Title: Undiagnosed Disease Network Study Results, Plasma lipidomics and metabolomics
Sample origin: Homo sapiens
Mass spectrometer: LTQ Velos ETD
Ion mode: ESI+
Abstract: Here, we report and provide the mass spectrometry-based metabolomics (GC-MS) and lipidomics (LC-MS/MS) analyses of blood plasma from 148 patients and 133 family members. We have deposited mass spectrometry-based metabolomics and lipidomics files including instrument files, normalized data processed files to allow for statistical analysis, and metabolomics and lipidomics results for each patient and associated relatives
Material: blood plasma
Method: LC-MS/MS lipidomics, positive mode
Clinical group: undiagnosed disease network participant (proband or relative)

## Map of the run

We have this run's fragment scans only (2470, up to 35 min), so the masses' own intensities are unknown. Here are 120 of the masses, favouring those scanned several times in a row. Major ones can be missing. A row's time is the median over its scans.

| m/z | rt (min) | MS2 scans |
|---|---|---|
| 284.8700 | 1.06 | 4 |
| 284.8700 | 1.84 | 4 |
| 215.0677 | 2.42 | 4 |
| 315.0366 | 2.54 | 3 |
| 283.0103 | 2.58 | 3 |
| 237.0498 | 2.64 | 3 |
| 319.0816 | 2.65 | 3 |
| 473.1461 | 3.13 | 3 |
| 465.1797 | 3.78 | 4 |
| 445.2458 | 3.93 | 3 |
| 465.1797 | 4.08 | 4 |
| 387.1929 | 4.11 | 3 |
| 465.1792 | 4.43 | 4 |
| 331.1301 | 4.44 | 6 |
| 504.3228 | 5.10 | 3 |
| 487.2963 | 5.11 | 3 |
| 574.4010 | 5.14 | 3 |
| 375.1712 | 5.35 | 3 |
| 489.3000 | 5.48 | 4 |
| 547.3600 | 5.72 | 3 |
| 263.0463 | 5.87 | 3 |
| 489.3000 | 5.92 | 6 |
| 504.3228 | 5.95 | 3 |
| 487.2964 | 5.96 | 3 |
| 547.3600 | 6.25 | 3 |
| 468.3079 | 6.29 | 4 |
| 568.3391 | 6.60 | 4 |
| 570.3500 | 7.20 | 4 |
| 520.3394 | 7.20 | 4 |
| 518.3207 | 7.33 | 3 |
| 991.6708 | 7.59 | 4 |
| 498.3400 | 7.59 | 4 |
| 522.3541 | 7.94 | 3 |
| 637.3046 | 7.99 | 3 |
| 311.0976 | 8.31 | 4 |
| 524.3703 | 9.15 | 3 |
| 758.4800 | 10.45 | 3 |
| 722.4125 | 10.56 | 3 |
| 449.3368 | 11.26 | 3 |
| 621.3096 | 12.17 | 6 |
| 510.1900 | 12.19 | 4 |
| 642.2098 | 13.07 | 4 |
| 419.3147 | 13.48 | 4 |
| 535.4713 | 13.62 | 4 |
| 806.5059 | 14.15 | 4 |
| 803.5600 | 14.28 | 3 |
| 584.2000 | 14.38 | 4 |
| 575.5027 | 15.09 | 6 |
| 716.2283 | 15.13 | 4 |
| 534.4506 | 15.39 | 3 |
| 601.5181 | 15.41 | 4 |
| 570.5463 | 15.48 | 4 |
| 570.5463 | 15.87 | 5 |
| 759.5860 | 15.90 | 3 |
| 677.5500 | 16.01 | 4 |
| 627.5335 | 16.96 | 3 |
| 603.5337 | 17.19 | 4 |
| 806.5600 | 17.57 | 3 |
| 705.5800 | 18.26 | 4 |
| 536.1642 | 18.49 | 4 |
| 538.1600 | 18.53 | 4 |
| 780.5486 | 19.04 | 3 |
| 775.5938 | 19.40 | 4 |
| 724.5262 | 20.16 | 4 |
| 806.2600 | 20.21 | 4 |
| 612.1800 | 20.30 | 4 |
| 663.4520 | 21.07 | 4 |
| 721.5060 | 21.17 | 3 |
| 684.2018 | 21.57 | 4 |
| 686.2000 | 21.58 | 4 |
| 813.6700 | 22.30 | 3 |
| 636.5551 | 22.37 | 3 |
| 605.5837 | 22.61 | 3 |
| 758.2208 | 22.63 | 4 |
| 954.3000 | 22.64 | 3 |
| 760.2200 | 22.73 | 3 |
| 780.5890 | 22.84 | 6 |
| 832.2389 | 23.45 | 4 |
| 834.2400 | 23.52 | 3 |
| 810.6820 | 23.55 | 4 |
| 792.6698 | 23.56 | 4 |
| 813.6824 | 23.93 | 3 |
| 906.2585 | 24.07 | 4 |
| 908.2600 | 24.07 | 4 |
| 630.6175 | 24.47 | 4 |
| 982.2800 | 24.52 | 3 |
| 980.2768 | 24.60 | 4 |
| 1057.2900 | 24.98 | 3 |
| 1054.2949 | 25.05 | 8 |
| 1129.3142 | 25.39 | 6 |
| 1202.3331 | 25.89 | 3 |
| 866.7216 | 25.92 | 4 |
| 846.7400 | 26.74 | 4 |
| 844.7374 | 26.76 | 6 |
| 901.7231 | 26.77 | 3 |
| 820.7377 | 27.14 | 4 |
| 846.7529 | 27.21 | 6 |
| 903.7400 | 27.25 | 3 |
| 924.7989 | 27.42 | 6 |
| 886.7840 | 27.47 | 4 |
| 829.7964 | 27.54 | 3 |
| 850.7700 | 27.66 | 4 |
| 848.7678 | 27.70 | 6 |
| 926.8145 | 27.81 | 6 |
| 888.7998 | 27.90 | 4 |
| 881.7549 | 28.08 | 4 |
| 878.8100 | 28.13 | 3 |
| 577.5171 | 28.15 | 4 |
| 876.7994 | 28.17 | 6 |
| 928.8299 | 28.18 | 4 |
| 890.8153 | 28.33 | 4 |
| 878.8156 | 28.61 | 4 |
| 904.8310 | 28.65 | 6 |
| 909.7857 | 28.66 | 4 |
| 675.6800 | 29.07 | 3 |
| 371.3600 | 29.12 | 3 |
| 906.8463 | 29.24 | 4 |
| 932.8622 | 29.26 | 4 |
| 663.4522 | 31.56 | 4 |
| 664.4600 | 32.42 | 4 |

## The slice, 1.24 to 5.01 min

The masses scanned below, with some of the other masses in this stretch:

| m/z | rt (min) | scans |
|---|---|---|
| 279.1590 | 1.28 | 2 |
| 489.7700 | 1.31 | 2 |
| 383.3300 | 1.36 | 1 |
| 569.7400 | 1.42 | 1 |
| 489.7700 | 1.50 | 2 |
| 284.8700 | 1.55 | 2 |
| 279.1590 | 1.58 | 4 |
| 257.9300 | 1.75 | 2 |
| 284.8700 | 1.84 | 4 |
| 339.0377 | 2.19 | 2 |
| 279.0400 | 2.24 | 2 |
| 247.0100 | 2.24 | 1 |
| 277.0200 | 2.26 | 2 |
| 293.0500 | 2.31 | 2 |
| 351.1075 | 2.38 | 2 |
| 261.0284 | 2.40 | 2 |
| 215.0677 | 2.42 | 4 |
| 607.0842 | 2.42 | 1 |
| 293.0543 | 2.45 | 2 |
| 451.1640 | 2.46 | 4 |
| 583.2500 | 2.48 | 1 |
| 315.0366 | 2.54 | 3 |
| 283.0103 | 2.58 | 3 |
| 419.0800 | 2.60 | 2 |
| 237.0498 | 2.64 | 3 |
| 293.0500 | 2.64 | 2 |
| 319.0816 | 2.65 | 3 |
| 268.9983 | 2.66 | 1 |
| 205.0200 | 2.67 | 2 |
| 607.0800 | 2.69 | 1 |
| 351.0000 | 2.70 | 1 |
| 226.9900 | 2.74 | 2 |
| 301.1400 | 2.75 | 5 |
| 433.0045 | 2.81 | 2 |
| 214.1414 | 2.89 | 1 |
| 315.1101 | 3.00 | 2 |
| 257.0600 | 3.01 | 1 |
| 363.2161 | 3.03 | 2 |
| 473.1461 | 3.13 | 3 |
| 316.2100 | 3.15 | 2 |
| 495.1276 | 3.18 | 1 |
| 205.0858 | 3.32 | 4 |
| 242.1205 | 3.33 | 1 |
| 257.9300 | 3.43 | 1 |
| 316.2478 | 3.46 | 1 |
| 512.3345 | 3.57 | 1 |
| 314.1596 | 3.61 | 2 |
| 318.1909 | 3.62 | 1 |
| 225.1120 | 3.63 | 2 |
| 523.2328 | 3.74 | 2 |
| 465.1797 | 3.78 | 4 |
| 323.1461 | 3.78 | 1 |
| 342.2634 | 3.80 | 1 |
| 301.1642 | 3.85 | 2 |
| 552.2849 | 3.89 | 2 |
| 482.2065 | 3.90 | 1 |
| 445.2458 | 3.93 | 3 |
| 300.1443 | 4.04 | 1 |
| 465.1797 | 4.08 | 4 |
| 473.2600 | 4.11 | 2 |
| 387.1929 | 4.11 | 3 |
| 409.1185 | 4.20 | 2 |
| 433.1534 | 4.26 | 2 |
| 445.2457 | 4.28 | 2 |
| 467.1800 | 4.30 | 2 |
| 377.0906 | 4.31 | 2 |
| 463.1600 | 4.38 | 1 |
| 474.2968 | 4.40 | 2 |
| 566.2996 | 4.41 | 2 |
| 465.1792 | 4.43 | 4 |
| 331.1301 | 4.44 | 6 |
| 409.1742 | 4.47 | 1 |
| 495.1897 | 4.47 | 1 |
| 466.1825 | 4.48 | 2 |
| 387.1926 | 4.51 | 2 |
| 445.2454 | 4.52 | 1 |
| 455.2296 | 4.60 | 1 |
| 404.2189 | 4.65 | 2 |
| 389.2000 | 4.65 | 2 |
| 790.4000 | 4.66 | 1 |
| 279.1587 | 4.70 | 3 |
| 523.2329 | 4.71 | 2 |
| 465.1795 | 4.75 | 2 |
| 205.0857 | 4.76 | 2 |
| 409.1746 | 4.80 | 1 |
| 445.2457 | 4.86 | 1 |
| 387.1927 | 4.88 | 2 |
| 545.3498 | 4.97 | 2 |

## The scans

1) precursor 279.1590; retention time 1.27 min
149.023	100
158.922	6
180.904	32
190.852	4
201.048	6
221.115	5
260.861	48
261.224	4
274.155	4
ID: C16H23O4+; most likely C16H22O4 as [M+H]+. No structure assigned. Estimated probability 0.90. Likely class: Benzene and substituted derivatives. This scan alone may not settle the call.
Peak formulas, by exact mass: 149.023: C8H5O3+
Candidates for C16H22O4 [M+H]+, with the chance of each: 0.29 Dibutyl phthalate, CCCCOC(=O)c1ccccc1C(=O)OCCCC | 0.09 Diisobutyl phthalate, CC(C)COC(=O)c1ccccc1C(=O)OCC(C)C | 0.06 MEHP, CCCCC(CC)COC(=O)c1ccccc1C(=O)O | 0.04 Octyl hydrogen phthalate, CCCCCCCCOC(=O)c1ccccc1C(=O)O | 0.52 other

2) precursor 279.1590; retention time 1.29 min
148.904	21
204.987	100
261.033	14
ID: Composition C16H23O4+; not identified further. This scan alone may not settle the call. Some main peaks are unassigned, so the spectrum may be mixed.

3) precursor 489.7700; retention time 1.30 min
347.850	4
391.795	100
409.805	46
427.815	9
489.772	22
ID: Reads as inorganic or metal-containing ion. Estimated probability 0.80.

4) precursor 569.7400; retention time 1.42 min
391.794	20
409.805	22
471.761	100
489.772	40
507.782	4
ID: Reads as inorganic or metal-containing ion. Estimated probability 0.80.

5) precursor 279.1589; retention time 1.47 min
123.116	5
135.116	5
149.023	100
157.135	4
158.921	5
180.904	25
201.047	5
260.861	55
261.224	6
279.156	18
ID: C16H23O4+; most likely C16H22O4 as [M+H]+. No structure assigned. Estimated probability 0.85. Likely class: Benzene and substituted derivatives.
Peak formulas, by exact mass: 149.023: C8H5O3+ | 135.116: C10H15+

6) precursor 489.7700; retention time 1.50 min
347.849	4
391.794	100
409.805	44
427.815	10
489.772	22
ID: Reads as inorganic or metal-containing ion. Estimated probability 0.80.

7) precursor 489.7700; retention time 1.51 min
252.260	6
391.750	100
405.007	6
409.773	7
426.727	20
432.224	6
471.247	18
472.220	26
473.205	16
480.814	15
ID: Reads as inorganic or metal-containing ion. This scan alone may not settle the call. Estimated probability 0.78.

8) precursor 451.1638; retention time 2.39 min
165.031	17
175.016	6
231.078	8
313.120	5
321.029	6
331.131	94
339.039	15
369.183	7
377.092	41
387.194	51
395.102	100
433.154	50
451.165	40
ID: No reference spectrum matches. Formula candidates: C19H33O8P2+, score 0.80; C24H29NaO5P+, score 0.14. Top candidate: [M+H]+ of C19H32O8P2. Assuming C19H33O8P2+: assigned ions: 433.154 C19H31O7P2+, 395.102 C15H25O8P2+, 377.092 C15H23O7P2+, 369.183 C19H30O5P+, 339.039 C11H17O8P2+, 321.029 C11H15O7P2+, 313.120 C15H22O5P+, 231.078 C10H16O4P+, 175.016 C6H8O4P+, 165.031 C5H10O4P+. Losses from the precursor: H2O to 433.154, C4H8 to 395.102.

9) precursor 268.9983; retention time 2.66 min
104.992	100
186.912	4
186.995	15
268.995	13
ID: Likely salt cluster ion: C6H9O6Na4+. This scan alone may not settle the call. Estimated probability 0.95.

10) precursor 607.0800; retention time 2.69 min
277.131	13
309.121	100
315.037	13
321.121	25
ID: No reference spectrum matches. Formula candidates: C21H24N2O17P+, score 0.11.

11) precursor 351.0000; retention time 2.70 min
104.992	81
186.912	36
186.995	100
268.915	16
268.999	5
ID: Likely salt cluster ion: C8H12O8Na5+. Estimated probability 0.97.

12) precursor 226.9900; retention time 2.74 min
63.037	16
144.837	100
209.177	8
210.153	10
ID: Reads as inorganic or metal-containing ion. This scan alone may not settle the call. Estimated probability 0.78.

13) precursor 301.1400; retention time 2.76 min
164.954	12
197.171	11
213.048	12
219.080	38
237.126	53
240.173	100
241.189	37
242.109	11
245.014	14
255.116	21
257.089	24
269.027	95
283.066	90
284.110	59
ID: Tentative composition C16H22NaO4+. This ion alone may not settle the call.

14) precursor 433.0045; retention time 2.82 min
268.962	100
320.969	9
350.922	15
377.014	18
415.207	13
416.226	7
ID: Likely salt cluster ion: C10H15O10Na6+. This scan alone may not settle the call. Estimated probability 0.85.

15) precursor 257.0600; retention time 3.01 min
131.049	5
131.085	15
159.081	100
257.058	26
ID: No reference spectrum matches. Formula candidates: C12H15Cl2N2+, score 0.86; C13H14NaO2S+, score 0.08. Top candidate: [M+H]+ of C12H14Cl2N2.

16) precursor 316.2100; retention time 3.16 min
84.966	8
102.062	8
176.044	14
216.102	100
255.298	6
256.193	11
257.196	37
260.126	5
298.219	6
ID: Tentative composition C16H30NO5+. This scan alone may not settle the call. Some main peaks are unassigned, so the spectrum may be mixed.

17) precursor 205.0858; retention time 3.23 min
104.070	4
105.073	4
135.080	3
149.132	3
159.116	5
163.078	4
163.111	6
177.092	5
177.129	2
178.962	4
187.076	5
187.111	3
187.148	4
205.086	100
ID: Composition C12H13O3+; not identified further. This scan alone may not settle the call.

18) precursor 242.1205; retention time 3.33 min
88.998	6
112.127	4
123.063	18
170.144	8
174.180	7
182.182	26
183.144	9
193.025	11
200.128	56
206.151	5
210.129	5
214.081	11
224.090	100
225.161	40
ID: Tentative composition C12H20NO2S+. This scan alone may not settle the call. Some main peaks are unassigned, so the spectrum may be mixed.

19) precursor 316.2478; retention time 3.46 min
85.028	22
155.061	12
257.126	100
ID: Tentative composition C17H34NO4+. Some main peaks are unassigned, so the spectrum may be mixed.

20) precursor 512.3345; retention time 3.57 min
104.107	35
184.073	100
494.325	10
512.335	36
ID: A weak lead: LPC 16:0;O, C24H50NO8P, [M+H]+. Estimated probability 0.99.
Peak formulas, by exact mass: 512.335: C24H51NO8P+ (precursor) | 494.325: C24H49NO7P+ (loss of H2O) | 184.073: C5H15NO4P+ | 104.107: C5H14NO+

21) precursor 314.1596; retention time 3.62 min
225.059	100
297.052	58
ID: Composition C15H24NO6+; not identified further. This scan alone may not settle the call. Some main peaks are unassigned, so the spectrum may be mixed.

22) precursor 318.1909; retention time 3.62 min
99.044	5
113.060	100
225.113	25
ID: C15H28NO6+; most likely C15H24O6 as [M+NH4]+. No structure assigned. This scan alone may not settle the call. Estimated probability 0.87.
Peak formulas, by exact mass: 225.113: C12H17O4+ | 113.060: C6H9O2+ | 99.044: C5H7O2+

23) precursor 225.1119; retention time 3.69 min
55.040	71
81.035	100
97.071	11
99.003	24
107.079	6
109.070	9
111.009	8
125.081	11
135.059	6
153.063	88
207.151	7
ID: Composition C12H17O4+; not identified further. This scan alone may not settle the call. Some main peaks are unassigned, so the spectrum may be mixed.

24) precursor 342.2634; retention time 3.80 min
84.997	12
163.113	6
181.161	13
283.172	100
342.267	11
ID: Tentative composition C19H36NO4+. This scan alone may not settle the call. Some main peaks are unassigned, so the spectrum may be mixed.

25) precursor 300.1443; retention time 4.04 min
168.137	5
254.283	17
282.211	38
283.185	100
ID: Tentative composition C14H22NO6+. This scan alone may not settle the call. Some main peaks are unassigned, so the spectrum may be mixed.

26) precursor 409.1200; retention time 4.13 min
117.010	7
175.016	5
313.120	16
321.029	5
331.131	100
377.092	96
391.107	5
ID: Reads as metal adduct ion. Estimated probability 0.80.

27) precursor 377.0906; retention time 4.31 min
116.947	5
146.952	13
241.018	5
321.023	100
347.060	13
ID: Likely calcium adduct ion: CaC17H21O7+. This scan alone may not settle the call. Estimated probability 0.77.

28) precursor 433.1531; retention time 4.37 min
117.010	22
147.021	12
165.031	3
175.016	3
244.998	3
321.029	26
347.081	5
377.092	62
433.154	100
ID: Tentative composition C19H31O7P2+. Estimated probability 0.54.
Peak formulas, by exact mass: 433.154: C19H31O7P2+ (precursor) | 377.092: C15H23O7P2+ (loss of C4H8) | 347.081: C14H21O6P2+ (loss of C5H10O) | 321.029: C11H15O7P2+ | 244.998: C5H11O7P2+ | 175.016: C6H8O4P+ | 165.031: C5H10O4P+ | 147.021: C5H8O3P+
Candidates for C19H30O7P2 [M+H]+, with the chance of each: 0.16 CC(C)(C)c1ccc(OP2(=O)OCC3(COP(=O)(O)C3)CO2)c(C(C)(C)C)c1 (in silico) | 0.84 other

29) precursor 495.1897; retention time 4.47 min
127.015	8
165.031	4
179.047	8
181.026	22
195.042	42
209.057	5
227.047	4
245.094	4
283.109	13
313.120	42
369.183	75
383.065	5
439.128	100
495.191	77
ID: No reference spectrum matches. Formula candidates: C21H37O9P2+, score 0.84. Top candidate: [M+H]+ of C21H36O9P2. Assuming C21H37O9P2+: fragment formulas: 439.128 C17H29O9P2+, 383.065 C13H21O9P2+, 369.183 C19H30O5P+, 313.120 C15H22O5P+, 283.109 C14H20O4P+, 245.094 C11H18O4P+, 227.047 C10H12O4P+, 209.057 C7H14O5P+, 195.042 C6H12O5P+, 181.026 C5H10O5P+, 179.047 C6H12O4P+, 165.031 C5H10O4P+, 127.015 C2H8O4P+. Losses from the precursor: C4H8 to 439.128.

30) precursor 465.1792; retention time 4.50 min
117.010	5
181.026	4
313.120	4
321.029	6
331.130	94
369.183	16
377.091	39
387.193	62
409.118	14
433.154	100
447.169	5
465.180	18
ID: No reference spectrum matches. Formula candidates: C20H35O8P2+, score 0.81. Top candidate: [M+H]+ of C20H34O8P2. Assuming C20H35O8P2+: assigned product ions: 447.169 C20H33O7P2+, 433.154 C19H31O7P2+, 409.118 C16H27O8P2+, 377.091 C15H23O7P2+, 369.183 C19H30O5P+, 321.029 C11H15O7P2+, 313.120 C15H22O5P+, 181.026 C5H10O5P+. Losses from the precursor: CH4O to 433.154, C4H8 to 409.118.

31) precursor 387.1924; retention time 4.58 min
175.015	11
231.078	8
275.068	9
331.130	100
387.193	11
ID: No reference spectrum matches. Formula candidates: C19H32O6P+, score 0.60; C24H28NaO3+, score 0.10. Assuming C19H32O6P+: peaks explained: 331.130 C15H24O6P+, 275.068 C11H16O6P+, 231.078 C10H16O4P+, 175.015 C6H8O4P+. Losses from the precursor: C4H8 to 331.130.

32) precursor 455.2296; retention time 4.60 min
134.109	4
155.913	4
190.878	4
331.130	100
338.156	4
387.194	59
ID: Tentative composition C25H27N8O+. This scan alone may not settle the call. Estimated probability 0.69.
Peak formulas, by exact mass: 387.194: C22H23N6O+ (loss of C3H4N2) | 331.130: C18H15N6O+

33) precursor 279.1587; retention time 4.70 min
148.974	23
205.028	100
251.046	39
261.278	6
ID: Composition C16H23O4+; not identified further. This scan alone may not settle the call. Some main peaks are unassigned, so the spectrum may be mixed.

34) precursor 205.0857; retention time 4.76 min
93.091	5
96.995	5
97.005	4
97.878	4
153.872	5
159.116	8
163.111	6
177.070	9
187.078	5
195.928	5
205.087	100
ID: Tentative composition C12H13O3+. This scan alone may not settle the call.

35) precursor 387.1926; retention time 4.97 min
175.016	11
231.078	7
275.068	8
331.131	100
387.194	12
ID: Tentative composition C21H27N2O5+. This ion alone may not settle the call.

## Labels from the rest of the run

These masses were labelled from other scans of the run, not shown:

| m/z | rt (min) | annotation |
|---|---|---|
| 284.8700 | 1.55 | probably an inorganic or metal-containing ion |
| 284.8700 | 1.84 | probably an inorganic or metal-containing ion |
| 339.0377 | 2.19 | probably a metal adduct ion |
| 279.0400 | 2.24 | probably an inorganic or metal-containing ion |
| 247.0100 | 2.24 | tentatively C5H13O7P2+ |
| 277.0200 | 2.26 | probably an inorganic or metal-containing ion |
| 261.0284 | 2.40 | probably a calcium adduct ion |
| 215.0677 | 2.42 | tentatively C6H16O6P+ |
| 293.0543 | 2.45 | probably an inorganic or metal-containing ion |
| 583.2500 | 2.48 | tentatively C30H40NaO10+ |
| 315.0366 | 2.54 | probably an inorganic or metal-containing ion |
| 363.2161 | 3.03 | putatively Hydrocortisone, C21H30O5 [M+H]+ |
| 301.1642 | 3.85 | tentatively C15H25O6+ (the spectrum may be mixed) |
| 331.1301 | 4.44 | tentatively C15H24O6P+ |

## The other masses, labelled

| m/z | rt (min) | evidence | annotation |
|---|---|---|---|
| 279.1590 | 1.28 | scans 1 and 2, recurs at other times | probably C16H22O4 [M+H]+ (perhaps background, or a peak's tail) |
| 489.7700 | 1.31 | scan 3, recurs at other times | probably an inorganic or metal-containing ion (perhaps background, or a peak's tail) |
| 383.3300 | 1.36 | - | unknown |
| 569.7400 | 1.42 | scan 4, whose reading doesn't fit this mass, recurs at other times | unknown (perhaps background, or a peak's tail) |
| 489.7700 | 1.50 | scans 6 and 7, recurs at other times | probably an inorganic or metal-containing ion (perhaps background, or a peak's tail) |
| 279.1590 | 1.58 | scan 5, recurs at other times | probably C16H22O4 [M+H]+ (perhaps background, or a peak's tail) |
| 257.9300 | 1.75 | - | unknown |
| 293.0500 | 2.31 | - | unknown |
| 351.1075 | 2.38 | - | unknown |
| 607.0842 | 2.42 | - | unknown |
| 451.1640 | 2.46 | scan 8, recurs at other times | unknown (perhaps background, or a peak's tail) |
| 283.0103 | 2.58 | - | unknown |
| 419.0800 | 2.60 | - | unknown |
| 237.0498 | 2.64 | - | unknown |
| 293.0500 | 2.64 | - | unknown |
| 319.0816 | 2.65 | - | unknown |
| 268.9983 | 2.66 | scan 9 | probably a salt cluster ion |
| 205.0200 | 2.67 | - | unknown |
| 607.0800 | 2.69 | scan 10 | unknown |
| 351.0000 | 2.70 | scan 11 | probably a salt cluster ion |
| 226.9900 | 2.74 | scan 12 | probably an inorganic or metal-containing ion |
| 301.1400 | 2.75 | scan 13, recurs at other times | tentatively C16H22NaO4+ (perhaps background, or a peak's tail) |
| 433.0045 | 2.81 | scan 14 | probably a salt cluster ion |
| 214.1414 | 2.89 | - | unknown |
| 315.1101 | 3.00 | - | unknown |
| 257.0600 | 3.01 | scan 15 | unknown |
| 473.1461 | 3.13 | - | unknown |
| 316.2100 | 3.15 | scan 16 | tentatively C16H30NO5+ (the spectrum may be mixed) |
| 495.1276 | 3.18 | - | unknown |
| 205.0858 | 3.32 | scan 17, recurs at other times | probably C12H13O3+ (perhaps background, or a peak's tail) |
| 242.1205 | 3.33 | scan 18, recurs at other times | tentatively C12H20NO2S+ (the spectrum may be mixed) (perhaps background, or a peak's tail) |
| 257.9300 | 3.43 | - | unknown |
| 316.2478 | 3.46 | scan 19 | tentatively C17H34NO4+ (the spectrum may be mixed) |
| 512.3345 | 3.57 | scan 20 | tentatively LPC 16:0;O, C24H50NO8P [M+H]+ |
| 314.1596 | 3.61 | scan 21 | probably C15H24NO6+ (the spectrum may be mixed) |
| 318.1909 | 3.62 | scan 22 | probably C15H24O6 [M+NH4]+ |
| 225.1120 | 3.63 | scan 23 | probably C12H17O4+ (the spectrum may be mixed) |
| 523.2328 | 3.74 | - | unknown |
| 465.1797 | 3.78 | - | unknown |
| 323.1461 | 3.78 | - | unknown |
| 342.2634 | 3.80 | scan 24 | tentatively C19H36NO4+ (the spectrum may be mixed) |
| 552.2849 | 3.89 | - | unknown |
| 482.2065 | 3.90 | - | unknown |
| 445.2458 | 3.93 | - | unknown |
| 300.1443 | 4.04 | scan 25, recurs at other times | tentatively C14H22NO6+ (the spectrum may be mixed) (perhaps background, or a peak's tail) |
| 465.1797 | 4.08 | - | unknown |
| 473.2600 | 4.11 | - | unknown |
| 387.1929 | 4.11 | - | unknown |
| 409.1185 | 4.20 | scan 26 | probably a metal adduct ion |
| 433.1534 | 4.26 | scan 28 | tentatively C19H31O7P2+ |
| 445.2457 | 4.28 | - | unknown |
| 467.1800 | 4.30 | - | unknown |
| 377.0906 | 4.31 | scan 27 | probably a calcium adduct ion |
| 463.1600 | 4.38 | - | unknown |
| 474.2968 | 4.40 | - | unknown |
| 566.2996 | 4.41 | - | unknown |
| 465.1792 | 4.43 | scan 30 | unknown |
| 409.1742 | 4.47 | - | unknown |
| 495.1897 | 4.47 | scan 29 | unknown |
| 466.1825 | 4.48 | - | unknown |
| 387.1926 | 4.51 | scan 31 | unknown |
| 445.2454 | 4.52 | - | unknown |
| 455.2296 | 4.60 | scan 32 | tentatively C25H27N8O+ |
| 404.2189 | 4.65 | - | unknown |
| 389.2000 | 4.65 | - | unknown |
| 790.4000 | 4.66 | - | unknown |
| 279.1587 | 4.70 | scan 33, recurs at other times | probably C16H23O4+ (the spectrum may be mixed) (perhaps background, or a peak's tail) |
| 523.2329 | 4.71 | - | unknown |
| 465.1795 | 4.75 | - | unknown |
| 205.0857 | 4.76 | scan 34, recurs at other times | tentatively C12H13O3+ (perhaps background, or a peak's tail) |
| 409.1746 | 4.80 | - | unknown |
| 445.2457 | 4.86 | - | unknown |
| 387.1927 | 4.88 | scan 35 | tentatively C21H27N2O5+ |
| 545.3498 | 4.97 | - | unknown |